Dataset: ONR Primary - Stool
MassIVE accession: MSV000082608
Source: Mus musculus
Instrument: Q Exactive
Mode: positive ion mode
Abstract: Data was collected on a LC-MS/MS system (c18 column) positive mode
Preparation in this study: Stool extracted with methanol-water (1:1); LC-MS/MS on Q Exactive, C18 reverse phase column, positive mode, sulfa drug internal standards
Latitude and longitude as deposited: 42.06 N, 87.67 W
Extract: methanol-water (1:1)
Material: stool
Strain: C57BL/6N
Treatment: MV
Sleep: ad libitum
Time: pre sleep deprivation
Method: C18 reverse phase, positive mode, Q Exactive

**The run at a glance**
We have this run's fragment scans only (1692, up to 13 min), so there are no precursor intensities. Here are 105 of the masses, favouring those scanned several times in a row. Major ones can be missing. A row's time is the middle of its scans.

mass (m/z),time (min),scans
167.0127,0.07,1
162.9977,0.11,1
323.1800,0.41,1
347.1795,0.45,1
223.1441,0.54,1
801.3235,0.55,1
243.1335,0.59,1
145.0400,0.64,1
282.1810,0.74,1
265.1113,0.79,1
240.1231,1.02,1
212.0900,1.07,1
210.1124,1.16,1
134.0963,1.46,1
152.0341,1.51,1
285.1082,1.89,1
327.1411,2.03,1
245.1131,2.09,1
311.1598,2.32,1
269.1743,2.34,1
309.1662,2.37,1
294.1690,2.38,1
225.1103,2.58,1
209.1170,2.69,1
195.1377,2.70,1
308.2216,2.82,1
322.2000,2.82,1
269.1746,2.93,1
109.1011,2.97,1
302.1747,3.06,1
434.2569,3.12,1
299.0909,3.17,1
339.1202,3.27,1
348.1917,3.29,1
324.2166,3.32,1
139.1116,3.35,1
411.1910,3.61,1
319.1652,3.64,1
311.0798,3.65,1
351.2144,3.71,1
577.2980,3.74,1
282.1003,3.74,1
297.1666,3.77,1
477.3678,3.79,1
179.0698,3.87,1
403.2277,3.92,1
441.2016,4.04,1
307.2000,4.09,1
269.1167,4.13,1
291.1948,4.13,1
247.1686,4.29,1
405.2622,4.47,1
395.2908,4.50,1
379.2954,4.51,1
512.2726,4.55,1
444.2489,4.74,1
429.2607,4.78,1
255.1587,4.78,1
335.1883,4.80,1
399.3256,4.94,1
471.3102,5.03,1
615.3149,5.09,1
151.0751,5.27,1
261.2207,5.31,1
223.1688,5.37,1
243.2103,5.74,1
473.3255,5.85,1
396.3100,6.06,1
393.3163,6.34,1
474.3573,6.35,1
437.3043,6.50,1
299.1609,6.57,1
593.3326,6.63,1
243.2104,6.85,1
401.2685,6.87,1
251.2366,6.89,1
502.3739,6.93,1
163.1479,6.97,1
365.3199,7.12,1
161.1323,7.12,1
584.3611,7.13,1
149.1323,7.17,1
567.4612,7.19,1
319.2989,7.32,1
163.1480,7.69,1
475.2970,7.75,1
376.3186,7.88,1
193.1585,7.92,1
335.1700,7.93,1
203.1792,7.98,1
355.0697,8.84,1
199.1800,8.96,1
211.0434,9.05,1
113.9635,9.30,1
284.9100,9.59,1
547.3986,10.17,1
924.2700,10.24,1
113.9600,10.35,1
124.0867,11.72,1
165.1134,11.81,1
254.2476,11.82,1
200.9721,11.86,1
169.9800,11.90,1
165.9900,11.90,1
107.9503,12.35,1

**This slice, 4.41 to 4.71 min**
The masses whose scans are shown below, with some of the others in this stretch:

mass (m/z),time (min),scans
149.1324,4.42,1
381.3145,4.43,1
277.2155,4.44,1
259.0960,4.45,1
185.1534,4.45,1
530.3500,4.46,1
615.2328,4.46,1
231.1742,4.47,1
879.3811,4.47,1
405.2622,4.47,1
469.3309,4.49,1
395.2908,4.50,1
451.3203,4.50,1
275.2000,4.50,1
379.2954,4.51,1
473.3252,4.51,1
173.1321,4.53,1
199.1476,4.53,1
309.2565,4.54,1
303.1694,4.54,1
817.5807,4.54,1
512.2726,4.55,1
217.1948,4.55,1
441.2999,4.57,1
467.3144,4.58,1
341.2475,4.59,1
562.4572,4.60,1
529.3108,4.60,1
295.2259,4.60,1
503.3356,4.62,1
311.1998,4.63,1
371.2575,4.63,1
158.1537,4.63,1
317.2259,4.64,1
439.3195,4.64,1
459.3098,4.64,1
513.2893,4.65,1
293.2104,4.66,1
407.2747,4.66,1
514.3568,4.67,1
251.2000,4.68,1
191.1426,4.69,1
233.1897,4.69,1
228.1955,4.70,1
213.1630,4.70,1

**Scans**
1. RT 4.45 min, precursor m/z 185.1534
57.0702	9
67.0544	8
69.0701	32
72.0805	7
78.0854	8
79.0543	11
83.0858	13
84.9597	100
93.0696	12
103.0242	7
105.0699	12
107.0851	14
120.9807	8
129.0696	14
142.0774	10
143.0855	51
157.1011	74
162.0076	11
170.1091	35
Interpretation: Likely formula C11H20O2 ([M+H]+, ion C11H21O2+). Much of the strong signal is not assigned to this ion.

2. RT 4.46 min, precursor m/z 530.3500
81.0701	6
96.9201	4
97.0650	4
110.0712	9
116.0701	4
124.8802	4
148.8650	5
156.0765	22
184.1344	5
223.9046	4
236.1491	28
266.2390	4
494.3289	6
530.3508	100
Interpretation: Neutral losses: 2 H2O to 494.3289. Small ions: 156.0765 C6H10N3O2+, 116.0701 C5H10NO2+, 110.0712 C5H8N3+, 97.0650 C6H9O+, 81.0701 C6H9+. Possible markers: 110.0712 (histidine immonium). Formula: undetermined. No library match.

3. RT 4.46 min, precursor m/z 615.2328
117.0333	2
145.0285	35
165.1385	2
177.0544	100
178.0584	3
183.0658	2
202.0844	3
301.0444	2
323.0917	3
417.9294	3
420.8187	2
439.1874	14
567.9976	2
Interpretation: Ion formula probably C34H35N2O9+. Estimated probability 0.78.
Annotated peaks:
- 145.0285 = C9H5O2+
- 177.0544 = C10H9O3+
- 439.1874 = C24H27N2O6+

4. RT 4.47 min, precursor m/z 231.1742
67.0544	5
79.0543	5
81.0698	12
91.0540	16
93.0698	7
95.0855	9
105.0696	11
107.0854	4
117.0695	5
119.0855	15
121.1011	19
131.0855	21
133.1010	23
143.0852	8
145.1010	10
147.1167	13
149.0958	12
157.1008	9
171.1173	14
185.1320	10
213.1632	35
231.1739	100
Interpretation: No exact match. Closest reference: FA 18:3 ([M+H-H2O]+ 261.2213), shifted by -30.0470 (-C2H6). Ion formula C16H23O+. The link is tentative.
Annotated peaks:
- 67.0544 = C5H7+
- 79.0543 = C6H7+
- 81.0698 = C6H9+
- 91.0540 = C7H7+
- 93.0698 = C7H9+
- 95.0855 = C7H11+
- 105.0696 = C8H9+
- 107.0854 = C8H11+
- 117.0695 = C9H9+
- 119.0855 = C9H11+
- 121.1011 = C9H13+
- 131.0855 = C10H11+
- 133.1010 = C10H13+ (C6H10O lost)
- 143.0852 = C11H11+ (C5H12O lost)
- 145.1010 = C11H13+ (C5H10O lost)
- 147.1167 = C11H15+ (C5H8O lost)
- 149.0958 = C10H13O+ (C6H10 lost)
- 157.1008 = C12H13+ (C4H10O lost)
- 171.1173 = C13H15+ (C3H8O lost)
- 185.1320 = C14H17+ (C2H6O lost)
- 213.1632 = C16H21+ (H2O lost)
- 231.1739 = C16H23O+ (precursor)

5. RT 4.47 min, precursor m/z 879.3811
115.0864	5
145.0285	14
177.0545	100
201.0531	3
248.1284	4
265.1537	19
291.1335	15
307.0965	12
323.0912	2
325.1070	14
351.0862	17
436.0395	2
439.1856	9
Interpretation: Ion formula probably C48H55N4O12+. Estimated probability 0.89.
Annotated peaks:
- 115.0864 = C5H11N2O+
- 145.0285 = C9H5O2+
- 177.0545 = C10H9O3+
- 265.1537 = C14H21N2O3+
- 291.1335 = C15H19N2O4+
- 439.1856 = C24H27N2O6+

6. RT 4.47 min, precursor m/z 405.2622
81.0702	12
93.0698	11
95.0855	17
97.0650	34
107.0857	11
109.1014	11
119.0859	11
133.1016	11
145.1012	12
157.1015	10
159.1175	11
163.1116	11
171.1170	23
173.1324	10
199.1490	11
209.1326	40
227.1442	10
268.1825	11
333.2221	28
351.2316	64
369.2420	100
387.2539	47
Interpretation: Likely formula C24H36O5 ([M+H]+, ion C24H37O5+). Estimated probability 0.83.
Annotated peaks:
- 81.0702 = C6H9+
- 93.0698 = C7H9+
- 95.0855 = C7H11+
- 97.0650 = C6H9O+
- 107.0857 = C8H11+
- 109.1014 = C8H13+
- 119.0859 = C9H11+
- 133.1016 = C10H13+
- 145.1012 = C11H13+
- 157.1015 = C12H13+
- 159.1175 = C12H15+
- 163.1116 = C11H15O+
- 171.1170 = C13H15+
- 173.1324 = C13H17+
- 209.1326 = C16H17+
- 268.1825 = C19H24O+•
- 333.2221 = C24H29O+
- 351.2316 = C24H31O2+ (3 H2O lost)
- 369.2420 = C24H33O3+ (2 H2O lost)
- 387.2539 = C24H35O4+ (H2O lost)
Chance of each structure for C24H36O5 [M+H]+:
- 12alpha-hydroxy-3,7-diketocholanic acid, CC(CCC(=O)O)C1CCC2C3C(=O)CC4CC(=O)CCC4(C)C3CC(O)C12C 0.15
- 3alpha,12alpha-Dihydroxy-6-oxo-5beta-chol-7-en-24-oic Acid, CC(CCC(=O)O)C1CCC2C3=CC(=O)C4CC(O)CCC4(C)C3CC(O)C21C 0.09
- 6,7-diketolithocholic acid, CC(CCC(=O)O)C1CCC2C3C(=O)C(=O)C4CC(O)CCC4(C)C3CCC12C 0.04
- 3alpha-Hydroxy-1,7-dioxo-5beta-cholan-24-oic Acid, CC(CCC(=O)O)C1CCC2C3C(=O)CC4CC(O)CC(=O)C4(C)C3CCC12C 0.04
- 2beta,3beta-Dihydroxy-6-oxo-5alpha-chol-7-en-24-oic acid, CC(CCC(=O)O)C1CCC2C3=CC(=O)C4CC(O)C(O)CC4(C)C3CCC21C 0.03
- not listed 0.65

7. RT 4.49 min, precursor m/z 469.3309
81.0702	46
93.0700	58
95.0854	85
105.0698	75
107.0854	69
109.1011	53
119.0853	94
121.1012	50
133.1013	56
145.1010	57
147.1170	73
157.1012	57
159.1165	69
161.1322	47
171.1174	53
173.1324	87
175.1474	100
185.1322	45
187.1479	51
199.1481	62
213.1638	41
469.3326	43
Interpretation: Small ions: 173.1324 C13H17+, 171.1174 C13H15+, 161.1322 C12H17+, 159.1165 C12H15+, 157.1012 C12H13+, 147.1170 C11H15+, 145.1010 C11H13+, 133.1013 C10H13+, 121.1012 C9H13+, 119.0853 C9H11+, 109.1011 C8H13+, 107.0854 C8H11+, 105.0698 C8H9+, 95.0854 C7H11+, 93.0700 C7H9+, 81.0702 C6H9+. Formula: undetermined. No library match.

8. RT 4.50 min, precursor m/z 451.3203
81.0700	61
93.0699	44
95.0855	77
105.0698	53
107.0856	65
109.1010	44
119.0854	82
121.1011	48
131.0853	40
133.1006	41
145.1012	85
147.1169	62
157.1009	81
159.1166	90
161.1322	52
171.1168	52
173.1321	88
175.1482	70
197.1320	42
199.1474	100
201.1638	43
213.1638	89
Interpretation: Small ions: 173.1321 C13H17+, 171.1168 C13H15+, 161.1322 C12H17+, 159.1166 C12H15+, 157.1009 C12H13+, 147.1169 C11H15+, 145.1012 C11H13+, 133.1006 C10H13+, 131.0853 C10H11+, 121.1011 C9H13+, 119.0854 C9H11+, 109.1010 C8H13+, 107.0856 C8H11+, 105.0698 C8H9+, 95.0855 C7H11+, 93.0699 C7H9+, 81.0700 C6H9+. Formula: undetermined. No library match.

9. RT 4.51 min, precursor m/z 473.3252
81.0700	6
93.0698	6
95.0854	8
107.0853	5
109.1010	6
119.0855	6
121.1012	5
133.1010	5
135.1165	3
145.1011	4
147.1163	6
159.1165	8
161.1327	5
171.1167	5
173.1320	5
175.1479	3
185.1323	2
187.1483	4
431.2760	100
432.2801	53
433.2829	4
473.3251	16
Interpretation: Ion formula probably C27H46NaO5+. Estimated probability 0.54.
Annotated peaks:
- 81.0700 = C6H9+
- 93.0698 = C7H9+
- 95.0854 = C7H11+
- 107.0853 = C8H11+
- 109.1010 = C8H13+
- 119.0855 = C9H11+
- 121.1012 = C9H13+
- 133.1010 = C10H13+
- 145.1011 = C11H13+
- 147.1163 = C11H15+
- 159.1165 = C12H15+
- 161.1327 = C12H17+
- 171.1167 = C13H15+
- 173.1320 = C13H17+
- 187.1483 = C14H19+
- 431.2760 = C24H40NaO5+ (C3H6 lost)
- 473.3251 = C27H46NaO5+ (precursor)

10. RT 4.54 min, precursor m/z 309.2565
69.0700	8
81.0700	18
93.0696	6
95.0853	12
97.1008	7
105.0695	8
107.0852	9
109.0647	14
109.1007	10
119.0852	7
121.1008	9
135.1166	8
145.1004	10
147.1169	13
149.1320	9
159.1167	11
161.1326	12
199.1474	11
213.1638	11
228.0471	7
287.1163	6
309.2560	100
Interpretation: Small ions: 161.1326 C12H17+, 159.1167 C12H15+, 149.1320 C11H17+, 147.1169 C11H15+, 145.1004 C11H13+, 135.1166 C10H15+, 121.1008 C9H13+, 119.0852 C9H11+, 109.1007 C8H13+, 109.0647 C7H9O+, 107.0852 C8H11+, 105.0695 C8H9+, 97.1008 C7H13+, 95.0853 C7H11+, 93.0696 C7H9+, 81.0700 C6H9+, 69.0700 C5H9+. Formula: undetermined. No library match.

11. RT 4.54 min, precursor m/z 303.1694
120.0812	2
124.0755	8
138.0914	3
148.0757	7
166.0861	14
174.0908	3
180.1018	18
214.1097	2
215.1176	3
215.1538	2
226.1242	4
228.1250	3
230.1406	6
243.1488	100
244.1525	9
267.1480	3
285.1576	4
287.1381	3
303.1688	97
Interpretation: [M+H]+ of C17H22N2O3; a weak lead is CCC1=C(C)C(=O)NC1=Cc1[nH]c(C)c(CCC(=O)O)c1C or something close to it. Estimated probability 0.52. Class: Tetrapyrroles and derivatives.
Annotated peaks:
- 124.0755 = C7H10NO+
- 148.0757 = C9H10NO+
- 166.0861 = C9H12NO2+
- 180.1018 = C10H14NO2+
- 243.1488 = C15H19N2O+ (C2H4O2 lost)
- 303.1688 = C17H23N2O3+ (precursor)
Chance of each structure for C17H22N2O3 [M+H]+:
- CCC1=C(C)C(=O)NC1=Cc1[nH]c(C)c(CCC(=O)O)c1C 0.29
- CCC1=C(CC)C(=Cc2[nH]cc(CCC(=O)O)c2C)NC1=O 0.05
- CCC1=C(C)C(=O)NC1=Cc1cc(C)c(CCCC(=O)O)[nH]1 0.04
- not listed 0.62

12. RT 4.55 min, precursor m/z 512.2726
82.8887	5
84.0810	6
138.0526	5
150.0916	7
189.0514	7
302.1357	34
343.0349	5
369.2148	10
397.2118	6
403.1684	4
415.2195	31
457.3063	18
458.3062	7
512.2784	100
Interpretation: Small ions: 150.0916 C9H12NO+, 84.0810 C5H10N+. Possible markers: 84.0810 (lysine or pipecolate immonium). Formula: undetermined. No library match.

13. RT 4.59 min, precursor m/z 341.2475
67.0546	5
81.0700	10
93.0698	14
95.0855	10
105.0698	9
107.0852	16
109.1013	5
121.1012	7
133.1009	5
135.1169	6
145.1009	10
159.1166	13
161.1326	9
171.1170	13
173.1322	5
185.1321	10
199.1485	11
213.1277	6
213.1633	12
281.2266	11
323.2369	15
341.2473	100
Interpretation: Neutral losses: H2O to 323.2369, C2H4O2 to 281.2266. Small ions: 173.1322 C13H17+, 171.1170 C13H15+, 161.1326 C12H17+, 159.1166 C12H15+, 145.1009 C11H13+, 135.1169 C10H15+, 133.1009 C10H13+, 121.1012 C9H13+, 109.1013 C8H13+, 107.0852 C8H11+, 105.0698 C8H9+, 95.0855 C7H11+, 93.0698 C7H9+, 81.0700 C6H9+, 67.0546 C5H7+. Formula: undetermined. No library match.

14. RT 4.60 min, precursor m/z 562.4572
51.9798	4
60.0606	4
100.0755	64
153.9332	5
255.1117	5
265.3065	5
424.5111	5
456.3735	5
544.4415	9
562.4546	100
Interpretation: Tentatively N-acetyl-spermidine-CDCA, CC(=O)NCCCCNCCCNC(=O)CCC(C)C1CCC2C3C(O)CC4CC(O)CCC4(C)C3CCC12C (C33H59N3O4, [M+H]+). Estimated probability 0.51.
Annotated peaks:
- 100.0755 = C5H10NO+
- 255.1117 = C15H15N2O2+
- 562.4546 = C33H60N3O4+ (precursor)
Chance of each structure for C33H59N3O4 [M+H]+:
- N-acetyl-spermidine-CDCA, CC(=O)NCCCCNCCCNC(=O)CCC(C)C1CCC2C3C(O)CC4CC(O)CCC4(C)C3CCC12C 0.51
- CC(=O)NCCCCNCCCNC(=O)CCC(C)C1CCC2C3CCC4CC(O)CCC4(C)C3CC(O)C12C 0.12
- CC(=O)NCCCCNCCCNC(=O)CCC(C)C1CCC2C3CC(O)C4CC(O)CCC4(C)C3CCC12C 0.07
- not listed 0.30

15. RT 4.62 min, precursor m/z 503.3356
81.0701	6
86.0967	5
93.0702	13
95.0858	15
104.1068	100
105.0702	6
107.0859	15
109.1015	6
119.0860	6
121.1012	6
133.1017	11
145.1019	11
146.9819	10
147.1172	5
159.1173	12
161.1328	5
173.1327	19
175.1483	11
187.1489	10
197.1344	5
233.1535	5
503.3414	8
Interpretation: The ion is C30H47O6+. Much of the strong signal is not assigned to this ion.

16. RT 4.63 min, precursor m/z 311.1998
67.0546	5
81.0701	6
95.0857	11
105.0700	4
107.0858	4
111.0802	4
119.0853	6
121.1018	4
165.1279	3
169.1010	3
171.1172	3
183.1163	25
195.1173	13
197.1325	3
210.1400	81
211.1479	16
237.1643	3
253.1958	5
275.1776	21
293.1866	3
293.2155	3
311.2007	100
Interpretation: Ion formula probably C21H27O2+. Estimated probability 0.77.
Annotated peaks:
- 67.0546 = C5H7+
- 81.0701 = C6H9+
- 95.0857 = C7H11+
- 105.0700 = C8H9+
- 107.0858 = C8H11+
- 111.0802 = C7H11O+
- 119.0853 = C9H11+
- 121.1018 = C9H13+
- 169.1010 = C13H13+
- 171.1172 = C13H15+
- 183.1163 = C14H15+
- 195.1173 = C15H15+
- 197.1325 = C15H17+
- 210.1400 = C16H18+•
- 211.1479 = C16H19+
- 237.1643 = C18H21+ (C3H6O2 lost)
- 253.1958 = C19H25+ (C2H2O2 lost)
- 311.2007 = C21H27O2+ (precursor)

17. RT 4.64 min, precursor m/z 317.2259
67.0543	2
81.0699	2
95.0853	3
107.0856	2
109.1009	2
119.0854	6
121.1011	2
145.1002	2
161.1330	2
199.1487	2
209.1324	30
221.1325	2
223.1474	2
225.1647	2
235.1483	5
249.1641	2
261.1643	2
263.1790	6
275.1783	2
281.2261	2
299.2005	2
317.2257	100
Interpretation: Ion formula probably C24H29+. Estimated probability 0.52.
Annotated peaks:
- 67.0543 = C5H7+
- 81.0699 = C6H9+
- 95.0853 = C7H11+
- 107.0856 = C8H11+
- 109.1009 = C8H13+
- 119.0854 = C9H11+
- 121.1011 = C9H13+
- 145.1002 = C11H13+
- 161.1330 = C12H17+
- 199.1487 = C15H19+
- 209.1324 = C16H17+
- 221.1325 = C17H17+ (C7H12 lost)
- 223.1474 = C17H19+ (C7H10 lost)
- 235.1483 = C18H19+ (C6H10 lost)
- 249.1641 = C19H21+ (C5H8 lost)
- 261.1643 = C20H21+ (C4H8 lost)
- 263.1790 = C20H23+ (C4H6 lost)
- 275.1783 = C21H23+ (C3H6 lost)
- 317.2257 = C24H29+ (precursor)

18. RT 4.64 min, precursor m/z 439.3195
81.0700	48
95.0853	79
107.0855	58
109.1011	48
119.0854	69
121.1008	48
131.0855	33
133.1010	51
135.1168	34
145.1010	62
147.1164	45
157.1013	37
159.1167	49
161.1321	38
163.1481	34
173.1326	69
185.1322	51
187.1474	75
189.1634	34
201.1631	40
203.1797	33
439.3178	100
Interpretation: Small ions: 173.1326 C13H17+, 163.1481 C12H19+, 161.1321 C12H17+, 159.1167 C12H15+, 157.1013 C12H13+, 147.1164 C11H15+, 145.1010 C11H13+, 135.1168 C10H15+, 133.1010 C10H13+, 131.0855 C10H11+, 121.1008 C9H13+, 119.0854 C9H11+, 109.1011 C8H13+, 107.0855 C8H11+, 95.0853 C7H11+, 81.0700 C6H9+. Formula: undetermined. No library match.

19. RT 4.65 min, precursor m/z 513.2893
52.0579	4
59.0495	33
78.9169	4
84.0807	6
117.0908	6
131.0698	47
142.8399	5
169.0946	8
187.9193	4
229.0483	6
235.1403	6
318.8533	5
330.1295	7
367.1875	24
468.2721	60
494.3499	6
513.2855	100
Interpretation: Small ions: 117.0908 C6H13O2+, 84.0807 C5H10N+, 59.0495 C3H7O+. Formula: undetermined. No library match.

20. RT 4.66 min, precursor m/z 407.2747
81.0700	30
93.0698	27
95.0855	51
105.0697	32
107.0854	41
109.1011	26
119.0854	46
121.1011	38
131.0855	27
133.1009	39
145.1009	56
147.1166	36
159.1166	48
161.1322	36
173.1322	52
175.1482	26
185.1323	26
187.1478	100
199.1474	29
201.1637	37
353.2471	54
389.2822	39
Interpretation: Small ions: 173.1322 C13H17+, 161.1322 C12H17+, 159.1166 C12H15+, 147.1166 C11H15+, 145.1009 C11H13+, 133.1009 C10H13+, 131.0855 C10H11+, 121.1011 C9H13+, 119.0854 C9H11+, 109.1011 C8H13+, 107.0854 C8H11+, 105.0697 C8H9+, 95.0855 C7H11+, 93.0698 C7H9+, 81.0700 C6H9+. Formula: undetermined. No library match.

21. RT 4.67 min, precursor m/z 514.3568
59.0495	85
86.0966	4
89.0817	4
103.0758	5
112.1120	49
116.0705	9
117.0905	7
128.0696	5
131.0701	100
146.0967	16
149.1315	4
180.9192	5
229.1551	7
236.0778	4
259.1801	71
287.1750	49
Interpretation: Ion formula probably C24H52NO10+. Estimated probability 0.82.
Annotated peaks:
- 59.0495 = C3H7O+
- 103.0758 = C5H11O2+
- 117.0905 = C6H13O2+
- 131.0701 = C6H11O3+
- 149.1315 = C11H17+

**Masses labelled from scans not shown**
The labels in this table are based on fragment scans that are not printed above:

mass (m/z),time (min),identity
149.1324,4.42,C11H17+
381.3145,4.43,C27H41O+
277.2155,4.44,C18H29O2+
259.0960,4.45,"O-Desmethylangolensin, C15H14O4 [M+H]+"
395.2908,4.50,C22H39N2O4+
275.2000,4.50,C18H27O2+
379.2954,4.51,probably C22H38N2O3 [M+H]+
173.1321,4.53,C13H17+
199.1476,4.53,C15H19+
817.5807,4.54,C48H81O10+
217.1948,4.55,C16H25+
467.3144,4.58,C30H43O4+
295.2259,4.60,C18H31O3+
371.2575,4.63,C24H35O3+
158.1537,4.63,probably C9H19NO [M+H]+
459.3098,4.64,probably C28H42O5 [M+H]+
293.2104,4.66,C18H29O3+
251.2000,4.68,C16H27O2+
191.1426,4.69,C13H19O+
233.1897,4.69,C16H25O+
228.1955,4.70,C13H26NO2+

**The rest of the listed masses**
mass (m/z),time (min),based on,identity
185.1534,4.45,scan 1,probably C11H20O2 [M+H]+ (the spectrum may be mixed)
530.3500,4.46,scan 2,unknown
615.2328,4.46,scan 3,tentatively C34H35N2O9+
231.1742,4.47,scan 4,C16H23O+
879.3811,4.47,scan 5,tentatively C48H55N4O12+
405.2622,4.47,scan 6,probably C24H36O5 [M+H]+
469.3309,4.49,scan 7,unknown
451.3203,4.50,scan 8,unknown
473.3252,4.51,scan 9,tentatively C27H46NaO5+
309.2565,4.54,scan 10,unknown
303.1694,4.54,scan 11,"tentatively CCC1=C(C)C(=O)NC1=Cc1[nH]c(C)c(CCC(=O)O)c1C or an isomer, C17H22N2O3 [M+H]+"
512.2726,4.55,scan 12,unknown
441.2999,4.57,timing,probably [M+H-H2O]+ of the molecule that gives 459.3098 (C28H42O5)
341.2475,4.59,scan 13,unknown
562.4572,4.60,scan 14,"tentatively N-acetyl-spermidine-CDCA, C33H59N3O4 [M+H]+"
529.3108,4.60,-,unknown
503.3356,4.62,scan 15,probably C30H47O6+ (the spectrum may be mixed)
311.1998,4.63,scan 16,tentatively C21H27O2+
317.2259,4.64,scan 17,tentatively C24H29+
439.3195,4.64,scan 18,unknown
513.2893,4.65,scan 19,unknown
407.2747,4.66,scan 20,unknown
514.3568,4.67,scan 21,tentatively C24H52NO10+
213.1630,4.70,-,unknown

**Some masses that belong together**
- At 4.64 min, 2 masses probably come from one molecule, C28H42O5: 459.3098 [M+H]+ and 441.2999 [M+H-H2O]+.